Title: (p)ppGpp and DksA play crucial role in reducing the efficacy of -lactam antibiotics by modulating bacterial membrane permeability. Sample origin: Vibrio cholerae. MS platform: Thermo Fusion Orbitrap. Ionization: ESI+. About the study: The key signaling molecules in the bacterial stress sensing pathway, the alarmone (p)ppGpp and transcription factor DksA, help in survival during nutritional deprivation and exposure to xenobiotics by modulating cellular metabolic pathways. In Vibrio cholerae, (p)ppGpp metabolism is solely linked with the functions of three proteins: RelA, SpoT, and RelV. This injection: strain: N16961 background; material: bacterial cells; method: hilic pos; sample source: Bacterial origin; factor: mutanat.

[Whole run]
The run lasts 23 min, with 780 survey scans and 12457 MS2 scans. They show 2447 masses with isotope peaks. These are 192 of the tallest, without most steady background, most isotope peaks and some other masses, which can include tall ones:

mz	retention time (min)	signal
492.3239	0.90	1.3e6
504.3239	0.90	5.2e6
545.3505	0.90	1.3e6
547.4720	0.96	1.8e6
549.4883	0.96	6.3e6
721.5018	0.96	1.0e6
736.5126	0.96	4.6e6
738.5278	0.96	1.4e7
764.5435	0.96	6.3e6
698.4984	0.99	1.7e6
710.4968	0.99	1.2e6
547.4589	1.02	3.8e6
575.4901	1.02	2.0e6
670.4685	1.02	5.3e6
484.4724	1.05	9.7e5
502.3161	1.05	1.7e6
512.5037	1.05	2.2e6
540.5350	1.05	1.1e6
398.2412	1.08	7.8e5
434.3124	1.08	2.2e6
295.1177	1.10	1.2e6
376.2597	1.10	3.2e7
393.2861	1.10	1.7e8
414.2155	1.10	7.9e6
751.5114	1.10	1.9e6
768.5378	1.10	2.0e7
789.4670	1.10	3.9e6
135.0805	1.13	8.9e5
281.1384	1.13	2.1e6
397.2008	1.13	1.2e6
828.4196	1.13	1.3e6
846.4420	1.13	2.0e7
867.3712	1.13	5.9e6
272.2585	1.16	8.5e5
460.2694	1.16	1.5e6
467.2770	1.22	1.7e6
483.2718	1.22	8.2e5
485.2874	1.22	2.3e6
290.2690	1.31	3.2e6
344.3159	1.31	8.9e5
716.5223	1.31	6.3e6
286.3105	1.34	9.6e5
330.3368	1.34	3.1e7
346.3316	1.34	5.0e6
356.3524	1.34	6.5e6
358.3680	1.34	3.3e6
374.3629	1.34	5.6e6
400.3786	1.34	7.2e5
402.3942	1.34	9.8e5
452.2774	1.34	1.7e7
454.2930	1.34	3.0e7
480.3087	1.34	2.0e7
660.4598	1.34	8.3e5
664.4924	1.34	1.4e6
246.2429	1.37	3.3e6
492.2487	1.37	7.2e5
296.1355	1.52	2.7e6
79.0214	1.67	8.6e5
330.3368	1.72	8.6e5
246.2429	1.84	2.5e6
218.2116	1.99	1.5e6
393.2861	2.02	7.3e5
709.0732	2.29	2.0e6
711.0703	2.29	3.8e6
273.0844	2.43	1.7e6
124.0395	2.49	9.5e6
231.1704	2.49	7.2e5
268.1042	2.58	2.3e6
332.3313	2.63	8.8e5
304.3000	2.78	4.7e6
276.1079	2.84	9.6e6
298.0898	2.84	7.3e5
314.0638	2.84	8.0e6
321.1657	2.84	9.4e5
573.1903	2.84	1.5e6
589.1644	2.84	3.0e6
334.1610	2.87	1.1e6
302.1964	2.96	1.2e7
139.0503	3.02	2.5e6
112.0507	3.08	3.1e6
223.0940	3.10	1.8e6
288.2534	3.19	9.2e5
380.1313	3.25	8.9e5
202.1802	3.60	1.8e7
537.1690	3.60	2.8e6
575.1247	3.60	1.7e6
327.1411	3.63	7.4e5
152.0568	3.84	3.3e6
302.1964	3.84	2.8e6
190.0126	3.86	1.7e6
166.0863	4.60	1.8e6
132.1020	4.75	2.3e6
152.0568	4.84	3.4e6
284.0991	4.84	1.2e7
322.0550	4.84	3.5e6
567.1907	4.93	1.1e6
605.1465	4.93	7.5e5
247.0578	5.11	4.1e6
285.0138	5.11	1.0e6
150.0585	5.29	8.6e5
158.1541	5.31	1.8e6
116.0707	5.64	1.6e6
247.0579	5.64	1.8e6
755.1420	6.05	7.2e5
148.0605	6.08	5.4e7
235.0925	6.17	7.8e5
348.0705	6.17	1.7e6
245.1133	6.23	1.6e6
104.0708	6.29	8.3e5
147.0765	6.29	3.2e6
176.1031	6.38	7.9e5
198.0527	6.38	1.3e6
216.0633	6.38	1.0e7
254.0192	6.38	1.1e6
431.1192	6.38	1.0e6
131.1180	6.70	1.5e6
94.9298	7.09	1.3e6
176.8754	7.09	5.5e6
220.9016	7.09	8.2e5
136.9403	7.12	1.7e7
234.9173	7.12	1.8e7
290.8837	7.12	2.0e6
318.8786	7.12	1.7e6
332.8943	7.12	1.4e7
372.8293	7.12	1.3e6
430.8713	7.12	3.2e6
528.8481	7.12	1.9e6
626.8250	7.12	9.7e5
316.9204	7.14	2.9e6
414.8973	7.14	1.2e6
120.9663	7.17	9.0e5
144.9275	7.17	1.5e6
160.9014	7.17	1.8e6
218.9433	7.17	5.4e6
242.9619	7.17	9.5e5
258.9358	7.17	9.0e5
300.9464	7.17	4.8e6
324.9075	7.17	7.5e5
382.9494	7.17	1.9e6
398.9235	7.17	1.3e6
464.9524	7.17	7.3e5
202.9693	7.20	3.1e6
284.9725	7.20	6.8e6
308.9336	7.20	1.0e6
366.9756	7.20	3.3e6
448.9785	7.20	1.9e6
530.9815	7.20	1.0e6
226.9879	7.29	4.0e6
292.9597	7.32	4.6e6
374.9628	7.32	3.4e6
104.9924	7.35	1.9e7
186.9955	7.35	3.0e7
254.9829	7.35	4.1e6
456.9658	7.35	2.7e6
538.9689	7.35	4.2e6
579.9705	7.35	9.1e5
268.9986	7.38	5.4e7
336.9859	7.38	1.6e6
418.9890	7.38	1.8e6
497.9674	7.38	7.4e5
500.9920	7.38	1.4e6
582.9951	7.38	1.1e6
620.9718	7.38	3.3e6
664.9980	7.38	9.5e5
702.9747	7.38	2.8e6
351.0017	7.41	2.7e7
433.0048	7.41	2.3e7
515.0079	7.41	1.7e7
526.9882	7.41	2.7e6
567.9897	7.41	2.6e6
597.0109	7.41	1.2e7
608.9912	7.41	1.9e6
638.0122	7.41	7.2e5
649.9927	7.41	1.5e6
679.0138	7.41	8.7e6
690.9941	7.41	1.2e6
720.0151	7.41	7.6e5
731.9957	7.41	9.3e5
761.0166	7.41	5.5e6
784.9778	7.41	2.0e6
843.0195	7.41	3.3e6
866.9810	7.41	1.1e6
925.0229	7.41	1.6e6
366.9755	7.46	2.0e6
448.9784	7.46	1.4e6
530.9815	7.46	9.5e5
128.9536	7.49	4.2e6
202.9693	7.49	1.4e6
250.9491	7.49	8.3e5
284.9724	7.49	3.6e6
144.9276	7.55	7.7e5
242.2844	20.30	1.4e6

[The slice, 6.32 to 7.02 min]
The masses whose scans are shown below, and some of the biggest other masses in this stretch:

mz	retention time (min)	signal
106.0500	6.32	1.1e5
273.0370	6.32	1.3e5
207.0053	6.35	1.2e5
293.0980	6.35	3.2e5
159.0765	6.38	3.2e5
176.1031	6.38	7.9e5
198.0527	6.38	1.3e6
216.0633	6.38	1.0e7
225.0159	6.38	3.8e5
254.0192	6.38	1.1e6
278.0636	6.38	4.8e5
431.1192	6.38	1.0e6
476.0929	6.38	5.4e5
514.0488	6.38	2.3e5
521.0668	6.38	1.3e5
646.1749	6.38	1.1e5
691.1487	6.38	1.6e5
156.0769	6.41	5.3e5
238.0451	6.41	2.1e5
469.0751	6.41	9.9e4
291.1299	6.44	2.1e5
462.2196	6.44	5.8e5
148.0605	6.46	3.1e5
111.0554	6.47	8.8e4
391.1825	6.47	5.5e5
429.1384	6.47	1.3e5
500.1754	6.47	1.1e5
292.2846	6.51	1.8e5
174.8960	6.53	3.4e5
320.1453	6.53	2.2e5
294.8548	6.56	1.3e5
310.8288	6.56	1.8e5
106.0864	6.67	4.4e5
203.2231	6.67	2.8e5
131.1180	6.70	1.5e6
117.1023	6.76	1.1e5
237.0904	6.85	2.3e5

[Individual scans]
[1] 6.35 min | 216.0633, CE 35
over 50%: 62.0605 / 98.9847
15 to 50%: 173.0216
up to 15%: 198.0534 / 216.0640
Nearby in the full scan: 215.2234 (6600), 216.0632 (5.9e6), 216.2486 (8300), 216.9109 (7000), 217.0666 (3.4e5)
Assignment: [M+H]+ of C5H14NO6P, probably glycerol-3-phosphoethanolamine, NCCOP(=O)(O)OCC(O)CO. Estimated probability 0.87. Class: Glycerophospholipids.
Structure candidates for C5H14NO6P [M+H]+, most likely first: glycerol-3-phosphoethanolamine, NCCOP(=O)(O)OCC(O)CO, p=0.87; none of these, p=0.13
Annotated peaks: 62.0605 C2H8NO+; 98.9847 H4O4P+; 173.0216 C3H10O6P+ (C2H5N lost); 198.0534 C5H13NO5P+ (H2O lost); 216.0640 precursor

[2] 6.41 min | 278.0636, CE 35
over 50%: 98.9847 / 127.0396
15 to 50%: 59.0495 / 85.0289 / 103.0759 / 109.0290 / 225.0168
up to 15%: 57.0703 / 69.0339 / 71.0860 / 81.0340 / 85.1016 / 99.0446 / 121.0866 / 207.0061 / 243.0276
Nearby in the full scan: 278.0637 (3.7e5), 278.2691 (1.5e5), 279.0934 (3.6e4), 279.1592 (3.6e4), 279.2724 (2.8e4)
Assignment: C6H17NO9P+; most likely C6H13O9P as [M+NH4]+. No structure assigned. Estimated probability 0.99. Class: Organooxygen compounds.
Structure candidates for C6H13O9P [M+NH4]+, most likely first: Glucose 6-phosphate, O=P(O)(O)OCC1OC(O)C(O)C(O)C1O, p=0.46; none of these, p=0.54
Annotated peaks: 57.0703 C4H9+; 59.0495 C3H7O+; 69.0339 C4H5O+; 71.0860 C5H11+; 81.0340 C5H5O+; 85.0289 C4H5O2+; 85.1016 C6H13+; 98.9847 H4O4P+; 99.0446 C5H7O2+; 103.0759 C5H11O2+; 109.0290 C6H5O2+; 121.0866 C5H13O3+; 127.0396 C6H7O3+; 207.0061 C6H8O6P+; 225.0168 C6H10O7P+ (2 H2O + NH3 lost); 243.0276 C6H12O8P+ (H2O + NH3 lost)

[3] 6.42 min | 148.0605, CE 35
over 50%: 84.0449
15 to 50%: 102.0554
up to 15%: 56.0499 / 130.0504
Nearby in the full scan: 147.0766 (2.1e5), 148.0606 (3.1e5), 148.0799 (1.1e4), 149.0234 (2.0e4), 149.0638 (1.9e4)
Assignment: glutamic acid, NC(CCC(=O)O)C(=O)O; C5H9NO4, [M+H]+. No standard was run. Estimated probability 0.94. Class: Carboxylic acids and derivatives.
Structure candidates for C5H9NO4 [M+H]+, most likely first: glutamic acid, NC(CCC(=O)O)C(=O)O, p=0.94; none of these, p=0.06
Annotated peaks: 56.0499 C3H6N+ (C2H4O4 lost); 84.0449 C4H6NO+ (CH2O2 + H2O lost); 102.0554 C4H8NO2+ (CH2O2 lost); 130.0504 C5H8NO3+ (H2O lost)

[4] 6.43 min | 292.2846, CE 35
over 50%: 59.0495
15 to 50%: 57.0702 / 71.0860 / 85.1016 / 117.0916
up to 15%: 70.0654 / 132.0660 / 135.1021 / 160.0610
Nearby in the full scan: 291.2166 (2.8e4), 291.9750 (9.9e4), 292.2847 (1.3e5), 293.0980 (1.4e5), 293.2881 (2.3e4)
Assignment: C16H38NO3+; most likely C16H34O3 as [M+NH4]+. No structure assigned. Estimated probability 0.94.
Annotated peaks: 57.0702 C4H9+; 59.0495 C3H7O+; 71.0860 C5H11+; 85.1016 C6H13+; 117.0916 C6H13O2+; 135.1021 C6H15O3+

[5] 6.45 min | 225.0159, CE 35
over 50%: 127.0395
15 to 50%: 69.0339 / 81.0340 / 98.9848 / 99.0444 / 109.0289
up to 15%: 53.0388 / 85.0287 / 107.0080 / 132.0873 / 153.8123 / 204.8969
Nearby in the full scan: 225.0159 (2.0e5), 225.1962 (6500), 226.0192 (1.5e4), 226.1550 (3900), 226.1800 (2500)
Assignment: Elutes with scan 2, and the two masses fit one molecule, C6H13O9P, as [M+NH4]+ there and [M+H-2H2O]+ here. So this ion is probably C6H10O7P+.
Annotated peaks: 53.0388 C4H5+; 69.0339 C4H5O+; 81.0340 C5H5O+; 85.0287 C4H5O2+; 98.9848 H4O4P+; 99.0444 C5H7O2+; 109.0289 C6H5O2+; 127.0395 C6H7O3+ (H3PO4 lost)

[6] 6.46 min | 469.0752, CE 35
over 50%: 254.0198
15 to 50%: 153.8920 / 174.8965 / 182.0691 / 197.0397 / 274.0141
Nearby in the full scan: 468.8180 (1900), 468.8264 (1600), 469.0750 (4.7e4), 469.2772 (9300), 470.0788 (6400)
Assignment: Comes out with scan 1, and the two masses fit one molecule, C5H14NO6P, as [M+H]+ there and [2M+K]+ here. So this ion is probably C10H28KN2O12P2+.
Annotated peaks: 182.0691 C8H10N2O3+•

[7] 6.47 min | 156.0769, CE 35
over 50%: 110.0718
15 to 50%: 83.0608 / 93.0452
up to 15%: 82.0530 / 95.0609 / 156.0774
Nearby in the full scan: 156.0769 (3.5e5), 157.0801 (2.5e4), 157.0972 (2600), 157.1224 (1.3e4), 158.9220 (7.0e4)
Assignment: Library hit: histidine; C6H9N3O2; [M+H]+; NC(Cc1cnc[nH]1)C(=O)O. (Organic acids and derivatives > Carboxylic acids and derivatives).
Annotated peaks: 83.0608 C4H7N2+ (piece *Cc1cnc[nH]1); 93.0452 C5H5N2+ (CH5NO2 lost); 95.0609 C5H7N2+ (CH3NO2 lost); 110.0718 C5H8N3+ histidine immonium; 156.0774 precursor

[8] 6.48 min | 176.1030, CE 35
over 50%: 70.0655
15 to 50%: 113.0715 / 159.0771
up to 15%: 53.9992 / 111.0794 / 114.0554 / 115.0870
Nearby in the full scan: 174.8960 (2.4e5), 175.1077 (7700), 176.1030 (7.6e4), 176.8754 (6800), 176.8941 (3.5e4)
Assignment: Citrulline, C6H13N3O3, [M+H]+, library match (level 2). SMILES NC(=O)NCCCC(N)C(=O)O. Compound class: Carboxylic acids and derivatives.
Annotated peaks: 70.0655 C4H8N+; 113.0715 C5H9N2O+ (CH5NO2 lost); 114.0554 C5H8NO2+ (CH6N2O lost); 115.0870 C5H11N2O+ (CH3NO2 lost); 159.0771 C6H11N2O3+ (NH3 lost)

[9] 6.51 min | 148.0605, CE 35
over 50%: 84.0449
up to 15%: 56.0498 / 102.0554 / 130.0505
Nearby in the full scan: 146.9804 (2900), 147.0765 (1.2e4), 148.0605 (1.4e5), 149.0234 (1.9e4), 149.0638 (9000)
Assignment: glutamic acid, NC(CCC(=O)O)C(=O)O; C5H9NO4, [M+H]+. No standard was run. Estimated probability 0.93. Class: Carboxylic acids and derivatives.
Structure candidates for C5H9NO4 [M+H]+, most likely first: glutamic acid, NC(CCC(=O)O)C(=O)O, p=0.93; none of these, p=0.07
Annotated peaks: 56.0498 C3H6N+ (C2H4O4 lost); 84.0449 C4H6NO+ (CH2O2 + H2O lost); 102.0554 C4H8NO2+ (CH2O2 lost); 130.0505 C5H8NO3+ (H2O lost)

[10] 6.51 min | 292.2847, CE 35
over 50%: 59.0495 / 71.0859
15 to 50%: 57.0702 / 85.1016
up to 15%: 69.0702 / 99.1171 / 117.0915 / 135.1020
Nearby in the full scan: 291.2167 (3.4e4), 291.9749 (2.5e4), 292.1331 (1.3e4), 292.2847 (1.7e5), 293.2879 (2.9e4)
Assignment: C16H38NO3+; most likely C16H34O3 as [M+NH4]+. No structure assigned. Estimated probability 0.95.
Annotated peaks: 57.0702 C4H9+; 59.0495 C3H7O+; 69.0702 C5H9+; 71.0859 C5H11+; 85.1016 C6H13+; 99.1171 C7H15+; 117.0915 C6H13O2+; 135.1020 C6H15O3+

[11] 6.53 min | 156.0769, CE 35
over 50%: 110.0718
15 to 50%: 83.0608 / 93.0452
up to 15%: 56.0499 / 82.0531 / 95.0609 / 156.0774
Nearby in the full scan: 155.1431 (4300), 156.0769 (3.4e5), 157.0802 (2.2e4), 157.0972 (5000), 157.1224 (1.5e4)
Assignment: Neutral formula C6H9N3O2 ([M+H]+); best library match histidine, SMILES NC(Cc1cnc[nH]1)C(=O)O. Belongs to Organic acids and derivatives > Carboxylic acids and derivatives.
Annotated peaks: 56.0499 C3H6N+; 83.0608 C4H7N2+ (piece *Cc1cnc[nH]1); 93.0452 C5H5N2+ (CH5NO2 lost); 95.0609 C5H7N2+ (CH3NO2 lost); 110.0718 C5H8N3+ histidine immonium; 156.0774 precursor

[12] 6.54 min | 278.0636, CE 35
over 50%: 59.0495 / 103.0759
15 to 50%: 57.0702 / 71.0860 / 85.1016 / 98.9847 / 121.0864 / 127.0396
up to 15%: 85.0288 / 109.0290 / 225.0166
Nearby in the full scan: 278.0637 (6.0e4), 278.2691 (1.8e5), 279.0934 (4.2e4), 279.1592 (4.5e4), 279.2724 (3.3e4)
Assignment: C6H17NO9P+; most likely C6H13O9P as [M+NH4]+. No structure assigned. Estimated probability 0.98.
Structure candidates for C6H13O9P [M+NH4]+, most likely first: Glucose 6-phosphate, O=P(O)(O)OCC1OC(O)C(O)C(O)C1O, p=0.45; none of these, p=0.55
Annotated peaks: 57.0702 C4H9+; 59.0495 C3H7O+; 71.0860 C5H11+; 85.0288 C4H5O2+; 85.1016 C6H13+; 98.9847 H4O4P+; 103.0759 C5H11O2+; 109.0290 C6H5O2+; 121.0864 C5H13O3+; 127.0396 C6H7O3+; 225.0166 C6H10O7P+ (2 H2O + NH3 lost)

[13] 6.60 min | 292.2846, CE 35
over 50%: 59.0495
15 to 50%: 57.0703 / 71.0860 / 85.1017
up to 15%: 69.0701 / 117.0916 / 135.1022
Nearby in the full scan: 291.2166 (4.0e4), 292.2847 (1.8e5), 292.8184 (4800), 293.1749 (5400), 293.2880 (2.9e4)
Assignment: C16H38NO3+; most likely C16H34O3 as [M+NH4]+. No structure assigned. Estimated probability 0.95.
Annotated peaks: 57.0703 C4H9+; 59.0495 C3H7O+; 69.0701 C5H9+; 71.0860 C5H11+; 85.1017 C6H13+; 117.0916 C6H13O2+; 135.1022 C6H15O3+

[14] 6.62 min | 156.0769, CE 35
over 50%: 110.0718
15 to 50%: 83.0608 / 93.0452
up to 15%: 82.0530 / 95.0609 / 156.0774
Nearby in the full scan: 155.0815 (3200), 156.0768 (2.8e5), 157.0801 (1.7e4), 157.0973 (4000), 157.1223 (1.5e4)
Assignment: Level 2: histidine | C6H9N3O2 | [M+H]+ | NC(Cc1cnc[nH]1)C(=O)O. Belongs to Organic acids and derivatives > Carboxylic acids and derivatives.
Annotated peaks: 83.0608 C4H7N2+ (piece *Cc1cnc[nH]1); 93.0452 C5H5N2+ (CH5NO2 lost); 95.0609 C5H7N2+ (CH3NO2 lost); 110.0718 C5H8N3+ histidine immonium; 156.0774 precursor

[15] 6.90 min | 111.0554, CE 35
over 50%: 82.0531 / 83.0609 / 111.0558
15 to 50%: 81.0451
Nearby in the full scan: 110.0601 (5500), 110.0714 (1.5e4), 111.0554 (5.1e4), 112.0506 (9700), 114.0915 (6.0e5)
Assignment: [M+H]+ of C5H6N2O, probably Imidazole-4-acetaldehyde, O=CCc1c[nH]cn1. Estimated probability 0.82. Class: Azoles.
Structure candidates for C5H6N2O [M+H]+, most likely first: Imidazole-4-acetaldehyde, O=CCc1c[nH]cn1, p=0.82; none of these, p=0.18
Annotated peaks: 81.0451 C4H5N2+ (CH2O lost); 83.0609 C4H7N2+ (CO lost); 111.0558 precursor

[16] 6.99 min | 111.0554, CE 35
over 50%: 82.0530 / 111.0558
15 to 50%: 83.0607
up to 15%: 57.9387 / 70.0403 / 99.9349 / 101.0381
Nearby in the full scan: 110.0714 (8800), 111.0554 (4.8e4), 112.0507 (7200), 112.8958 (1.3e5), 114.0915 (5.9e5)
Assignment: C5H7N2O+; most likely C5H6N2O as [M+H]+. No structure assigned. Estimated probability 0.74. Class: Azoles.
Structure candidates for C5H6N2O [M+H]+, most likely first: Imidazole-4-acetaldehyde, O=CCc1c[nH]cn1, p=0.49; 4H-pyridazine-1-carbaldehyde, O=CN1C=CCC=N1, p=0.03; 4-methyl-2H-imidazole-2-carbaldehyde, CC1=NC(C=O)N=C1, p=0.03; none of these, p=0.45
Annotated peaks: 83.0607 C4H7N2+ (CO lost); 111.0558 precursor

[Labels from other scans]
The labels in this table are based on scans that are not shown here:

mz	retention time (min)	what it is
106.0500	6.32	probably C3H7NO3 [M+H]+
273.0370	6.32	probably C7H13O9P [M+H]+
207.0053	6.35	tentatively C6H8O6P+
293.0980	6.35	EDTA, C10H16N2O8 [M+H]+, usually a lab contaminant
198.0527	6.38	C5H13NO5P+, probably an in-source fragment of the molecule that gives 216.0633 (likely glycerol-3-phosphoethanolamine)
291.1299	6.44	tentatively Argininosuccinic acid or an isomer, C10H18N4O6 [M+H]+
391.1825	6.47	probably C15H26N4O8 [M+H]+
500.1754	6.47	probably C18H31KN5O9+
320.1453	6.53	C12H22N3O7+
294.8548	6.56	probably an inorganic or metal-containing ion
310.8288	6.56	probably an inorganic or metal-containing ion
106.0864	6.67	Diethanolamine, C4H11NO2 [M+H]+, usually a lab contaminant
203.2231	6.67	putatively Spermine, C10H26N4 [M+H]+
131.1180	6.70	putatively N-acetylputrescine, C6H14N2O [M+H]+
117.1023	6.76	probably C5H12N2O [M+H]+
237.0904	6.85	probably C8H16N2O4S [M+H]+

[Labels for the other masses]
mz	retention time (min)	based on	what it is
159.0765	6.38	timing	probably [M+H-NH3]+ of the molecule that gives 176.1031 (putatively Citrulline)
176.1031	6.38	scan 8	putatively Citrulline, C6H13N3O3 [M+H]+
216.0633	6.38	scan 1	likely glycerol-3-phosphoethanolamine, C5H14NO6P [M+H]+
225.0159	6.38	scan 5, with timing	probably [M+H-2H2O]+ of the molecule that gives 278.0636 (C6H13O9P)
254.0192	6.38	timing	probably [M+K]+ of the molecule that gives 216.0633 (likely glycerol-3-phosphoethanolamine)
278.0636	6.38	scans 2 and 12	probably C6H13O9P [M+NH4]+
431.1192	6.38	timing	probably [2M+H]+ of the molecule that gives 216.0633 (likely glycerol-3-phosphoethanolamine)
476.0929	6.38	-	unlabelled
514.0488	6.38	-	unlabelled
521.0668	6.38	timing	probably [2M+H]+ of the molecule that gives 278.0636 (C6H13O9P)
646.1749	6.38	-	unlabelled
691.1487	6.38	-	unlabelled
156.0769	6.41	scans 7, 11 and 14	putatively histidine, C6H9N3O2 [M+H]+
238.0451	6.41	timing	probably [M+Na]+ of the molecule that gives 216.0633 (likely glycerol-3-phosphoethanolamine)
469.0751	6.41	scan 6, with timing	probably [2M+K]+ of the molecule that gives 216.0633 (likely glycerol-3-phosphoethanolamine)
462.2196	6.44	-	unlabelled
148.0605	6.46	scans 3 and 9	glutamic acid, C5H9NO4 [M+H]+
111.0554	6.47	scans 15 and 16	likely Imidazole-4-acetaldehyde, C5H6N2O [M+H]+
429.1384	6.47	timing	probably [M+K]+ of the molecule that gives 391.1825 (C15H26N4O8)
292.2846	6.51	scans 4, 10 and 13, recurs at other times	probably C16H34O3 [M+NH4]+ (perhaps background, or a peak's tail)
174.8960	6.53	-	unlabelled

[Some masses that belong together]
- At 6.38 min, 6 masses probably come from one molecule, likely glycerol-3-phosphoethanolamine (C5H14NO6P): 216.0633 [M+H]+, 238.0451 [M+Na]+, 254.0192 [M+K]+, 431.1192 [2M+H]+, 469.0751 [2M+K]+ and 198.0527 fragment.
- At 6.38 min, 2 masses probably come from one molecule, putatively Citrulline (C6H13N3O3): 176.1031 [M+H]+ and 159.0765 [M+H-NH3]+.
- At 6.38 min, 3 masses probably come from one molecule, C6H13O9P: 278.0636 [M+NH4]+, 225.0159 [M+H-2H2O]+ and 521.0668 [2M+H]+.
- At 6.47 min, 2 masses probably come from one molecule, C15H26N4O8: 391.1825 [M+H]+ and 429.1384 [M+K]+.